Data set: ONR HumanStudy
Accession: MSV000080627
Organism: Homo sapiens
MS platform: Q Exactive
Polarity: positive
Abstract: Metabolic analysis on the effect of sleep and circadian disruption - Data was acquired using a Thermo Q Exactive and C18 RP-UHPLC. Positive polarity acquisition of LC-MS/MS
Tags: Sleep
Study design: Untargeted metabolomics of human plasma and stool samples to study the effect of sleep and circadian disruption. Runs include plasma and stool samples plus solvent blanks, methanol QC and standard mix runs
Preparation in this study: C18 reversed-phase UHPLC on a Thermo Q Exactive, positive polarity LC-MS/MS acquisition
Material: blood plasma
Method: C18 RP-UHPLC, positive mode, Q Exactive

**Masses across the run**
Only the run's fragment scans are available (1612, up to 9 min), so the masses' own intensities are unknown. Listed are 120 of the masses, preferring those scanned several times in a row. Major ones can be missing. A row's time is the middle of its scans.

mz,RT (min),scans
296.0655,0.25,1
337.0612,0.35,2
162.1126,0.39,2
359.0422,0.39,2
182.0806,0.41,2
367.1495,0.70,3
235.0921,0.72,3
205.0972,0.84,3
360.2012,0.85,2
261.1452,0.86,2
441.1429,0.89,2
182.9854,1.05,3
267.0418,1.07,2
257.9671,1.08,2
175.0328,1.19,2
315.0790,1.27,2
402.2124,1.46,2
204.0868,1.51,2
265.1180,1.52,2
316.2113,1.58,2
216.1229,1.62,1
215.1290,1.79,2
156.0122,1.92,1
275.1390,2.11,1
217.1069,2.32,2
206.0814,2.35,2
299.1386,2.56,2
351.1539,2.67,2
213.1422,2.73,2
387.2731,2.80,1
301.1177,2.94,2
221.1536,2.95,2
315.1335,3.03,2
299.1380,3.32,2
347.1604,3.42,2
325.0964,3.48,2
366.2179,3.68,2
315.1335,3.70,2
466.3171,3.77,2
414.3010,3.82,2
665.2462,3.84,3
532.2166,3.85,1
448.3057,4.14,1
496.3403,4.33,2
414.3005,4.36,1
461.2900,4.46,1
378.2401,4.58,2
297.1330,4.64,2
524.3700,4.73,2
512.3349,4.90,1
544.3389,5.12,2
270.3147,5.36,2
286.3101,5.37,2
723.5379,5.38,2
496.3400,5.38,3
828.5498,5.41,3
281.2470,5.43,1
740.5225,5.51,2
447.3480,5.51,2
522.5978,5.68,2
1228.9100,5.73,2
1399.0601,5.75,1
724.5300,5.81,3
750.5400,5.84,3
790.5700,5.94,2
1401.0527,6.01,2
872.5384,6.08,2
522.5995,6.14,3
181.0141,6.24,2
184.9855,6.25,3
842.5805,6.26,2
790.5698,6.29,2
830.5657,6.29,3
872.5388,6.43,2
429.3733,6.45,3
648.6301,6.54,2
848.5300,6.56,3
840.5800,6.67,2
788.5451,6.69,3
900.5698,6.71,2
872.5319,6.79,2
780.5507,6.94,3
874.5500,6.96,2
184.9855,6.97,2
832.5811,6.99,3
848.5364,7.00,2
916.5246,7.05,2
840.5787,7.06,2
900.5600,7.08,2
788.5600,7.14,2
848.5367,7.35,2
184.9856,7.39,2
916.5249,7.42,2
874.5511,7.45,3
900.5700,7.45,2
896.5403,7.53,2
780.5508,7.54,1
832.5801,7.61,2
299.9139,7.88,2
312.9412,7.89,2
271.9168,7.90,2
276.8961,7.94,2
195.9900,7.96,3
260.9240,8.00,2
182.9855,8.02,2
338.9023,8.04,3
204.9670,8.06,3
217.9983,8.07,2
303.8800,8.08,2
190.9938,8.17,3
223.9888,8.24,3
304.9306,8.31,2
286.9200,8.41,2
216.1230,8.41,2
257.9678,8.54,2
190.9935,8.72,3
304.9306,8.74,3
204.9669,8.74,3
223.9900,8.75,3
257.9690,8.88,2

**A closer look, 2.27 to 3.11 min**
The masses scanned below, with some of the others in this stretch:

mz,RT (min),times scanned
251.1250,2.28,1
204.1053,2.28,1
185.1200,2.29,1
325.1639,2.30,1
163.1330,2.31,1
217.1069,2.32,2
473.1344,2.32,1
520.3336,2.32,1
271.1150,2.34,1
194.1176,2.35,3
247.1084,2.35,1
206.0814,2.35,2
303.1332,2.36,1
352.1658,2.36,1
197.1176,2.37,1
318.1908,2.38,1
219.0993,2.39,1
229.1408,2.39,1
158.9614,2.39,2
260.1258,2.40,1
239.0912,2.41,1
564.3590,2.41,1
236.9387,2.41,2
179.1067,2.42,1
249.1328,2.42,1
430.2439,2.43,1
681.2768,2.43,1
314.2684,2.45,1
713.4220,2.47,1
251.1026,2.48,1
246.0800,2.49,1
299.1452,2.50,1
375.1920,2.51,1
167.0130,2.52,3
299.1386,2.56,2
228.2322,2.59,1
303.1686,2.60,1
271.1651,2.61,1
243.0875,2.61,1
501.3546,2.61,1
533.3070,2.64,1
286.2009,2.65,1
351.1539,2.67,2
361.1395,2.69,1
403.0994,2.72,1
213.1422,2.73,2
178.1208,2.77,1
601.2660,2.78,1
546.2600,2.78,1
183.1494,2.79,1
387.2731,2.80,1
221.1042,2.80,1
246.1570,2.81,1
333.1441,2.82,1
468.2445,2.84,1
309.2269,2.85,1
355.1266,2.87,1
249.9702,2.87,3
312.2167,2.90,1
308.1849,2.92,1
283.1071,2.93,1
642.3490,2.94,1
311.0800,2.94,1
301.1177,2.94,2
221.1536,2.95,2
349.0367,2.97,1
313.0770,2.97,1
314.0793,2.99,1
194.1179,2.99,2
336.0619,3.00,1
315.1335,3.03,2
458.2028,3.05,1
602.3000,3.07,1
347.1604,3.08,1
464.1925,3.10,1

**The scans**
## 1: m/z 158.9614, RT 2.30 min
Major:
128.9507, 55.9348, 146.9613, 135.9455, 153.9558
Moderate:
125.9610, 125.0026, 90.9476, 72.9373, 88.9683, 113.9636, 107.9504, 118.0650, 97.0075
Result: Reads as salt cluster ion. (p = 0.80)

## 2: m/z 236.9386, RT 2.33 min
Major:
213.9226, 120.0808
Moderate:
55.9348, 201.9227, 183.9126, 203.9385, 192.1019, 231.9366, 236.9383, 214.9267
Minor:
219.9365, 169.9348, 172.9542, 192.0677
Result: Reads as inorganic or metal-containing ion. (p = 0.80)

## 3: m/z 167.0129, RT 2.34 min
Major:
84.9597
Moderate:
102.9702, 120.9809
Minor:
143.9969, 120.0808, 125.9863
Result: Reads as inorganic or metal-containing ion. (p = 0.80)

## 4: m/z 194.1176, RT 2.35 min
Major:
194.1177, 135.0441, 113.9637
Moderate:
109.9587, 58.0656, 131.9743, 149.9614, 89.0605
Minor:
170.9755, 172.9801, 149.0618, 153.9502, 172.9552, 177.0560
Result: Composition C11H16NO2+; not identified further.

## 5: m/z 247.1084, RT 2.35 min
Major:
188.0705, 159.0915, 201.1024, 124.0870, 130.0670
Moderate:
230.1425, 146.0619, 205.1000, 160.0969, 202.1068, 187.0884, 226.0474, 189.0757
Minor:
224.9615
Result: Best ion formula, uncertain: C13H15N2O3+. Another ion of the same compound would help confirm this. (p = 0.88).
Fragment ions: 201.1024 C12H13N2O+; 188.0705 C11H10NO2+; 159.0915 C10H11N2+

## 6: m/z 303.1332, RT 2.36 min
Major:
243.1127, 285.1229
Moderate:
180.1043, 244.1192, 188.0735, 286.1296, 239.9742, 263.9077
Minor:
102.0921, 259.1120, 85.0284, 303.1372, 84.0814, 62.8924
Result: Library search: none. Formula candidates: C16H19N2O4+ 0.92. Top candidate: [M+H]+ of C16H18N2O4. If C16H19N2O4+: fragments: 285.1229 C16H17N2O3+, 243.1127 C14H15N2O2+, 102.0921 C5H12NO+, 85.0284 C4H5O2+, 84.0814 C5H10N+. Losses from the precursor: H2O to 285.1229, C2H4O2 to 243.1127.

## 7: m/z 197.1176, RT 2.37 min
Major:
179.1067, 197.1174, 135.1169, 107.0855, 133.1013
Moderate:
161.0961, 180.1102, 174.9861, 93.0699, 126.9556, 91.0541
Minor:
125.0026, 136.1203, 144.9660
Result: Level 3: C11H16O3 | [M+H]+ | Loliolide or isomer | CC1(C)CC(O)CC2(C)OC(=O)C=C12. (Organoheterocyclic compounds > Benzofurans).
Fragment ions: 197.1174 C11H17O3+ (precursor); 179.1067 C11H15O2+; 161.0961 C11H13O+; 135.1169 C10H15+; 133.1013 C10H13+; 107.0855 C8H11+; 93.0699 C7H9+; 91.0541 C7H7+

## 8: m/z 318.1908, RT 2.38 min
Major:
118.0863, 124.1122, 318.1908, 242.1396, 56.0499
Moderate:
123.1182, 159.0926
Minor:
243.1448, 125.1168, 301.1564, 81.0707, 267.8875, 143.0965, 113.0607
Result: Best ion formula, uncertain: C15H28NO6+. (p = 0.51).
Fragment ions: 318.1908 C15H28NO6+ (precursor); 242.1396 C12H20NO4+; 124.1122 C8H14N+; 118.0863 C5H12NO2+; 113.0607 C6H9O2+; 81.0707 C6H9+; 56.0499 C3H6N+

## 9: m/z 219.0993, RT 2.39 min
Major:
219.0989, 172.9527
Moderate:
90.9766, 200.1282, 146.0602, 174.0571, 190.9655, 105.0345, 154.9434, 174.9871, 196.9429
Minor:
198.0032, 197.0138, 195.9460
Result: Appears at about the same time as scan 7, and together they fit one molecule, C11H16O3, as [M+H]+ there and [M+Na]+ here. The ion is then C11H16NaO3+.

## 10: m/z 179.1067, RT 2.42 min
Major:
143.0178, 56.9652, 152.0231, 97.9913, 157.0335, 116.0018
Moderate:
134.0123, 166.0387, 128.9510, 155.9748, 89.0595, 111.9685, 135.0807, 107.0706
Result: Best ion formula, uncertain: C11H15O2+. Some main peaks are unassigned, so the spectrum may be mixed.

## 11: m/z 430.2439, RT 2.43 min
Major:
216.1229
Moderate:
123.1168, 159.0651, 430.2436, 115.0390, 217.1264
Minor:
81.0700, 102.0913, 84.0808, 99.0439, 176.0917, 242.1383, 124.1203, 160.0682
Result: [M+H]+ of C21H35NO8, probably COC(=O)CCC(=O)OCCN1C(C)(C)CC(OC(=O)CCC(=O)OC)CC1(C)C. (p = 0.78). Likely class: Carboxylic acids and derivatives.
Fragment ions: 430.2436 C21H36NO8+ (precursor); 242.1383 C12H20NO4+; 216.1229 C10H18NO4+; 176.0917 C7H14NO4+; 159.0651 C7H11O4+ (*CCOC(=O)CCC(=O)OC); 123.1168 C9H15+; 115.0390 C5H7O3+ (*C(=O)CCC(=O)OC); 102.0913 C5H12NO+; 99.0439 C5H7O2+; 84.0808 C5H10N+ tetrahydropyridinium (piperidine type); 81.0700 C6H9+
Candidates for C21H35NO8 [M+H]+, with the chance of each: COC(=O)CCC(=O)OCCN1C(C)(C)CC(OC(=O)CCC(=O)OC)CC1(C)C, p=78%; something else, p=22%

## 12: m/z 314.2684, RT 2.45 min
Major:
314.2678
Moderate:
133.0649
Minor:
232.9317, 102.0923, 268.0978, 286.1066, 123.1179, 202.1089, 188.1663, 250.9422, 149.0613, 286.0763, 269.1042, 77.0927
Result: Best ion formula, uncertain: C18H36NO3+. This scan alone may not settle the call.

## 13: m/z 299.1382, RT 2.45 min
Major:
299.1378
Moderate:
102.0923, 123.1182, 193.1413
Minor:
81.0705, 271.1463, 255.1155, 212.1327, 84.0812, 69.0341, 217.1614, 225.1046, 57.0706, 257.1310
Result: Best ion formula, uncertain: C17H19N2O3+. This scan alone may not settle the call.

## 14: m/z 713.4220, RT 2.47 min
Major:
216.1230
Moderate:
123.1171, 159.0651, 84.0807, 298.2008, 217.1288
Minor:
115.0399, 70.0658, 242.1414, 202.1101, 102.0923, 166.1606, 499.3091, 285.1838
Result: Best ion formula, uncertain: C36H61N2O12+. (p = 0.67).
Fragment ions: 298.2008 C16H28NO4+; 216.1230 C10H18NO4+; 159.0651 C7H11O4+; 123.1171 C9H15+; 115.0399 C5H7O3+; 102.0923 C5H12NO+; 84.0807 C5H10N+; 70.0658 C4H8N+

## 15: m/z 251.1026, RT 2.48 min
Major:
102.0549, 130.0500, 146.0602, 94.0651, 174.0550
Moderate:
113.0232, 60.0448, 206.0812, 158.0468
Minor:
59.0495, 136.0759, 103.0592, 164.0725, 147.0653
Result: [M+H]+ of C12H14N2O4; a weak lead is methyl 4-(2-aminophenyl)-2-formamido-4-oxobutanoate, COC(=O)C(CC(=O)c1ccccc1N)NC=O or something close to it. (p = 0.51). Likely class: Carboxylic acids and derivatives.
Fragment ions: 206.0812 C11H12NO3+; 174.0550 C10H8NO2+; 158.0468 C9H6N2O+•; 146.0602 C9H8NO+; 136.0759 C8H10NO+; 130.0500 C5H8NO3+; 113.0232 C5H5O3+; 102.0549 C4H8NO2+; 94.0651 C6H8N+; 60.0448 C2H6NO+; 59.0495 C3H7O+
Candidates for C12H14N2O4 [M+H]+, with the chance of each: methyl 4-(2-aminophenyl)-2-formamido-4-oxobutanoate, COC(=O)C(CC(=O)c1ccccc1N)NC=O, p=34%; something else, p=66%

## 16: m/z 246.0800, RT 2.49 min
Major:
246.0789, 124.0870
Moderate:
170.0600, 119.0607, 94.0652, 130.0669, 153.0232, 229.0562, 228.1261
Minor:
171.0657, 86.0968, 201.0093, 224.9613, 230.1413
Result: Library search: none. Formula candidates: C13H13ClN3+ 0.25. Small ions: 119.0607 C7H7N2+, 94.0652 C6H8N+, 86.0968 C5H12N+.

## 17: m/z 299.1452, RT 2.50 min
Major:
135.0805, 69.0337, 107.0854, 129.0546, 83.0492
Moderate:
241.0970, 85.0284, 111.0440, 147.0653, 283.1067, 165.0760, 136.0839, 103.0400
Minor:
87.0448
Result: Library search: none. Formula candidates: C10H23N2O8+ 0.22. Small ions: 107.0854 C8H11+, 87.0448 C4H7O2+, 85.0284 C4H5O2+, 69.0337 C4H5O+.

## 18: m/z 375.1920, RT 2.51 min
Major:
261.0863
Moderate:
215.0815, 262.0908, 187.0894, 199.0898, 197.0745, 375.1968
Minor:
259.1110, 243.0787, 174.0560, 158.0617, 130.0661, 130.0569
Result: Best ion formula, uncertain: C20H27N2O5+. This scan alone may not settle the call. (p = 0.66).
Fragment ions: 261.0863 C13H13N2O4+; 259.1110 C19H15O+; 215.0815 C12H11N2O2+; 174.0560 C10H8NO2+
Candidates for C20H26N2O5 [M+H]+, with the chance of each: CC(C)CC1(C(=O)O)NC(c2ccccc2O)C2C(=O)N(C(C)C)C(=O)C21, p=10%; something else, p=90%

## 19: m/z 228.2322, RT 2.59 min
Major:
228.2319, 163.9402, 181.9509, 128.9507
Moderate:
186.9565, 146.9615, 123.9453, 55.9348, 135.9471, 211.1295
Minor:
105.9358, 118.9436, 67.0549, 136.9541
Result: Reads as inorganic or metal-containing ion. (p = 0.80)

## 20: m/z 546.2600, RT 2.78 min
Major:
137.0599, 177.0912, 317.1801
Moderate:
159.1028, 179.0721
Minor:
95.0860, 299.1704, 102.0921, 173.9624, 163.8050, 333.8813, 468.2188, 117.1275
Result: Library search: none. No formula scored well. Small ions: 102.0921 C5H12NO+, 95.0860 C7H11+.

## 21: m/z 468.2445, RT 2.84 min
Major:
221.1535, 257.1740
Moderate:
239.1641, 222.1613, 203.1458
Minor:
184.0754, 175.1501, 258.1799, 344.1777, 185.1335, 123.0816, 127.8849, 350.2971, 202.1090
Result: C20H38NO11+; most likely C20H34O11 as [M+NH4]+. No structure assigned. (p = 0.96). Likely class: Fatty Acyls.
Fragment ions: 257.1740 C14H25O4+; 239.1641 C14H23O3+; 222.1613 C14H22O2+•; 221.1535 C14H21O2+; 185.1335 C14H17+; 184.0754 C12H10NO+

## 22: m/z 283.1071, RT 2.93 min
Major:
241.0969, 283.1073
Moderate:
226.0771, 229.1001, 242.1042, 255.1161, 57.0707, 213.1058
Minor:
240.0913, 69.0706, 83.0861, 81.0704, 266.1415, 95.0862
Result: Best ion formula, uncertain: C16H15N2O3+. Another ion of the same compound would help confirm this. (p = 0.89).
Fragment ions: 283.1073 C16H15N2O3+ (precursor); 242.1042 C14H14N2O2+•; 241.0969 C14H13N2O2+; 81.0704 C6H9+; 69.0706 C5H9+; 57.0707 C4H9+

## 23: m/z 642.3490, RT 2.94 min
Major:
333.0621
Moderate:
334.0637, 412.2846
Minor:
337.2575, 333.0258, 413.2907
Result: [M+H]+ of C32H51NO12; a weak lead is CC(CCC(=O)NCC(=O)O)C1CCC2C3C(O)CC4CC(OC5OC(C(=O)O)C(O)C(O)C5O)CCC4(C)C3CC(O)C12C or something close to it. (p = 0.52). Likely class: Steroids and steroid derivatives. This scan alone may not settle the call.
Fragment ions: 412.2846 C26H38NO3+; 337.2575 C17H37O6+; 333.0621 C16H13O8+; 333.0258 C15H9O9+
Candidates for C32H51NO12 [M+H]+, with the chance of each: CC(CCC(=O)NCC(=O)O)C1CCC2C3C(O)CC4CC(OC5OC(C(=O)O)C(O)C(O)C5O)CCC4(C)C3CC(O)C12C, p=33%; CC(CCC(=O)NCC(=O)O)C1CCC2C3C(O)CC4CC(O)CCC4(C)C3CC(OC3OC(C(=O)O)C(O)C(O)C3O)C12C (in silico), p=4%; CC(CCC(=O)NCC(=O)O)C1CCC2C3CCC4CC(OC5OC(C(=O)O)C(O)C(O)C5O)CC(O)C4(C)C3CC(O)C12C, p=4%; something else, p=59%

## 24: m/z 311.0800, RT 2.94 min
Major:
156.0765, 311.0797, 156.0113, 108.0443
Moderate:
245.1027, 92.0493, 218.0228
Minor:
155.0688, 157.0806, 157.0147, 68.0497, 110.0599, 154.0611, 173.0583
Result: Sulfadimethoxine, C12H14N4O4S, [M+H]+, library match (level 2). SMILES COc1cc(NS(=O)(=O)c2ccc(N)cc2)nc(OC)n1 Could also be Sulfadoxine (COc1ncnc(NS(=O)(=O)c2ccc(N)cc2)c1OC). (Benzenoids > Benzene and substituted derivatives).
Fragment ions: 311.0797 C12H15N4O4S+ (precursor); 245.1027 C12H13N4O2+; 218.0228 C6H8N3O4S+; 156.0765 C6H10N3O2+; 156.0113 C6H6NO2S+; 154.0611 C6H8N3O2+; 110.0599 C6H8NO+; 108.0443 C6H6NO+; 92.0493 C6H6N+

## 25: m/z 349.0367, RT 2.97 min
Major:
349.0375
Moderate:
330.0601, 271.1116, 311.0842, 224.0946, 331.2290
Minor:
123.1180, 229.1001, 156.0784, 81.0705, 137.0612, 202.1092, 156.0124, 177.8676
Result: Appears at about the same time as scan 24, and the two masses fit one molecule, C12H14N4O4S, as [M+H]+ there and [M+K]+ here. So this ion is probably C12H14KN4O4S+.

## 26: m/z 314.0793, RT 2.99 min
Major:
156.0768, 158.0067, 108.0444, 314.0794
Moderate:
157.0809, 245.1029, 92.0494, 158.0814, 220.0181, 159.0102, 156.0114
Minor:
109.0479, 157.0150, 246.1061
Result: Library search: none. No formula scored well. Small ions: 158.0814 C7H12NO3+, 92.0494 C6H6N+.

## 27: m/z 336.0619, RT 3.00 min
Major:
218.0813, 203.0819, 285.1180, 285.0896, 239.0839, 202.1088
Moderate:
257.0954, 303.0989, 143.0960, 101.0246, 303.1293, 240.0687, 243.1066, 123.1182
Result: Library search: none. No formula scored well.

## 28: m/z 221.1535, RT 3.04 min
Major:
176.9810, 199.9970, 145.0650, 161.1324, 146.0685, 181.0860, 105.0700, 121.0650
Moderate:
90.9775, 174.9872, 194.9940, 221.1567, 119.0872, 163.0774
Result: Best ion formula, uncertain: C14H21O2+. Some main peaks are unassigned, so the spectrum may be mixed.

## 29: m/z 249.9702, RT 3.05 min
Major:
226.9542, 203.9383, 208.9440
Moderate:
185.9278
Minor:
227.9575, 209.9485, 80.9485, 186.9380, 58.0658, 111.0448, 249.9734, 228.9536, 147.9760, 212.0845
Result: Reads as inorganic or metal-containing ion. (p = 0.80)

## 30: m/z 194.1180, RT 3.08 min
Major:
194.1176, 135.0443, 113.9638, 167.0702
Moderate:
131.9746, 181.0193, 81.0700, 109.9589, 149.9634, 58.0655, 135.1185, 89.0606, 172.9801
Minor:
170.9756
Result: Composition C11H16NO2+; not identified further.

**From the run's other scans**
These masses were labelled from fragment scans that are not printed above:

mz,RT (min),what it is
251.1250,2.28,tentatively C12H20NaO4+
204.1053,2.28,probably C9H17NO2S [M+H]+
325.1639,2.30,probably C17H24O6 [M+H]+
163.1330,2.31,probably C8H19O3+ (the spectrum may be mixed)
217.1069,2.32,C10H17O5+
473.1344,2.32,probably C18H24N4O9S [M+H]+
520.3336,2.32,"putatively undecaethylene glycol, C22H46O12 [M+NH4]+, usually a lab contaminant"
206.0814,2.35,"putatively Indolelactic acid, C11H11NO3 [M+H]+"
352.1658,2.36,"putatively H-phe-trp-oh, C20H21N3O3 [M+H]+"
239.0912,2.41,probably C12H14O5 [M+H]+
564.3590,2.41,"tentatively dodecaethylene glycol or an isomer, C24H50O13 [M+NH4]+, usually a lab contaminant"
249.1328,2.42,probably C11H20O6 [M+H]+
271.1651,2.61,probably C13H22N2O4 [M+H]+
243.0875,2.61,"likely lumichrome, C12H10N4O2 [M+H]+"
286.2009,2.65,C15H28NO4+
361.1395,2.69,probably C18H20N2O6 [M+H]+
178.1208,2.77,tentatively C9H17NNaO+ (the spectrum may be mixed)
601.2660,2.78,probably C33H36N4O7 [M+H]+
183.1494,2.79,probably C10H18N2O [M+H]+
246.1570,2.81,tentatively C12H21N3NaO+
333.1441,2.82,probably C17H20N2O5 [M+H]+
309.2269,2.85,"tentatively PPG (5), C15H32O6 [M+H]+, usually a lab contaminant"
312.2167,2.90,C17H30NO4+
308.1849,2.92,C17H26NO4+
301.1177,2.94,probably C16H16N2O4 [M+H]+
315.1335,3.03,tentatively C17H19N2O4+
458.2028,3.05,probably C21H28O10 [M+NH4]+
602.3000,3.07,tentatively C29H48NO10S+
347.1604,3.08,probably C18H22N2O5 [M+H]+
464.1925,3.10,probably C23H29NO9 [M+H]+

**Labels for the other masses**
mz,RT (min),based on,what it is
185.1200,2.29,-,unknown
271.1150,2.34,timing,probably [M+Na]+ of the molecule that gives 249.1328 (C11H20O6)
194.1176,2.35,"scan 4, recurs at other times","probably C11H16NO2+ (perhaps background, or a peak's tail)"
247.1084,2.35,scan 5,tentatively C13H15N2O3+
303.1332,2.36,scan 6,unknown
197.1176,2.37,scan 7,"tentatively Loliolide or an isomer, C11H16O3 [M+H]+"
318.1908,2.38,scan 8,tentatively C15H28NO6+
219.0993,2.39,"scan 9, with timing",probably [M+Na]+ of the molecule that gives 197.1176 (tentatively Loliolide or an isomer)
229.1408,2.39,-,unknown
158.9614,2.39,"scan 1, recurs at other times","probably a salt cluster ion (perhaps background, or a peak's tail)"
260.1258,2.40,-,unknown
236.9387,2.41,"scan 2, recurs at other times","probably an inorganic or metal-containing ion (perhaps background, or a peak's tail)"
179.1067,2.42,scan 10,tentatively C11H15O2+ (the spectrum may be mixed)
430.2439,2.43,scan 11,"likely COC(=O)CCC(=O)OCCN1C(C)(C)CC(OC(=O)CCC(=O)OC)CC1(C)C, C21H35NO8 [M+H]+, usually a lab contaminant"
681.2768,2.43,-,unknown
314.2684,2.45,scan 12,tentatively C18H36NO3+
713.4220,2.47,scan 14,tentatively C36H61N2O12+
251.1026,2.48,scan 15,"tentatively methyl 4-(2-aminophenyl)-2-formamido-4-oxobutanoate or an isomer, C12H14N2O4 [M+H]+"
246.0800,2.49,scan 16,unknown
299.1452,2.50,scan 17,unknown
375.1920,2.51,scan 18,tentatively C20H27N2O5+
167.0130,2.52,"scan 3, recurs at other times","probably an inorganic or metal-containing ion (perhaps background, or a peak's tail)"
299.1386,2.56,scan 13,tentatively C17H19N2O3+
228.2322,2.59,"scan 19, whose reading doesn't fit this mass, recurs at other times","unknown (perhaps background, or a peak's tail)"
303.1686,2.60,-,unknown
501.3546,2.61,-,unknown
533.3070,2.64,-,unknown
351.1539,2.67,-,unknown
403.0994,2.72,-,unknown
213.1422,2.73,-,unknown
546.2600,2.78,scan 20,unknown
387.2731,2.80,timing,probably [2M+Na]+ of the molecule that gives 183.1494 (C10H18N2O)
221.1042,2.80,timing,probably [M+K]+ of the molecule that gives 183.1494 (C10H18N2O)
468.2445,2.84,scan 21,probably C20H34O11 [M+NH4]+
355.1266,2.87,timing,probably [M+Na]+ of the molecule that gives 333.1441 (C17H20N2O5)
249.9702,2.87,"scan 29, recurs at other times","probably an inorganic or metal-containing ion (perhaps background, or a peak's tail)"
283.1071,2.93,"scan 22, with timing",probably [M+H-H2O]+ of the molecule that gives 301.1177 (C16H16N2O4)
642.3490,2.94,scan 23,"tentatively CC(CCC(=O)NCC(=O)O)C1CCC2C3C(O)CC4CC(OC5OC(C(=O)O)C(O)C(O)C5O)CCC4(C)C3CC(O)C12C or an isomer, C32H51NO12 [M+H]+"
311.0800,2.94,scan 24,"putatively Sulfadimethoxine or an isomer, C12H14N4O4S [M+H]+, often an added standard"
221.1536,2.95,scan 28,tentatively C14H21O2+ (the spectrum may be mixed)
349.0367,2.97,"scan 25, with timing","probably [M+K]+ of the molecule that gives 311.0800 (putatively Sulfadimethoxine or an isomer), often an added standard"
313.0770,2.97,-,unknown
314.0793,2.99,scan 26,unknown
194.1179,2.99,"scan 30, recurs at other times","probably C11H16NO2+ (perhaps background, or a peak's tail)"
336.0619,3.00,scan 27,unknown

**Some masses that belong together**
- At 2.37 min, 2 masses probably come from one molecule, tentatively Loliolide or an isomer (C11H16O3): 197.1176 [M+H]+ and 219.0993 [M+Na]+.
- At 2.42 min, 2 masses probably come from one molecule, C11H20O6: 249.1328 [M+H]+ and 271.1150 [M+Na]+.
- At 2.79 min, 3 masses probably come from one molecule, C10H18N2O: 183.1494 [M+H]+, 221.1042 [M+K]+ and 387.2731 [2M+Na]+.
- At 2.82 min, 2 masses probably come from one molecule, C17H20N2O5: 333.1441 [M+H]+ and 355.1266 [M+Na]+.
- At 2.94 min, 2 masses probably come from one molecule, putatively Sulfadimethoxine or an isomer (C12H14N4O4S), often an added standard: 311.0800 [M+H]+ and 349.0367 [M+K]+.
- At 2.94 min, 2 masses probably come from one molecule, C16H16N2O4: 301.1177 [M+H]+ and 283.1071 [M+H-H2O]+.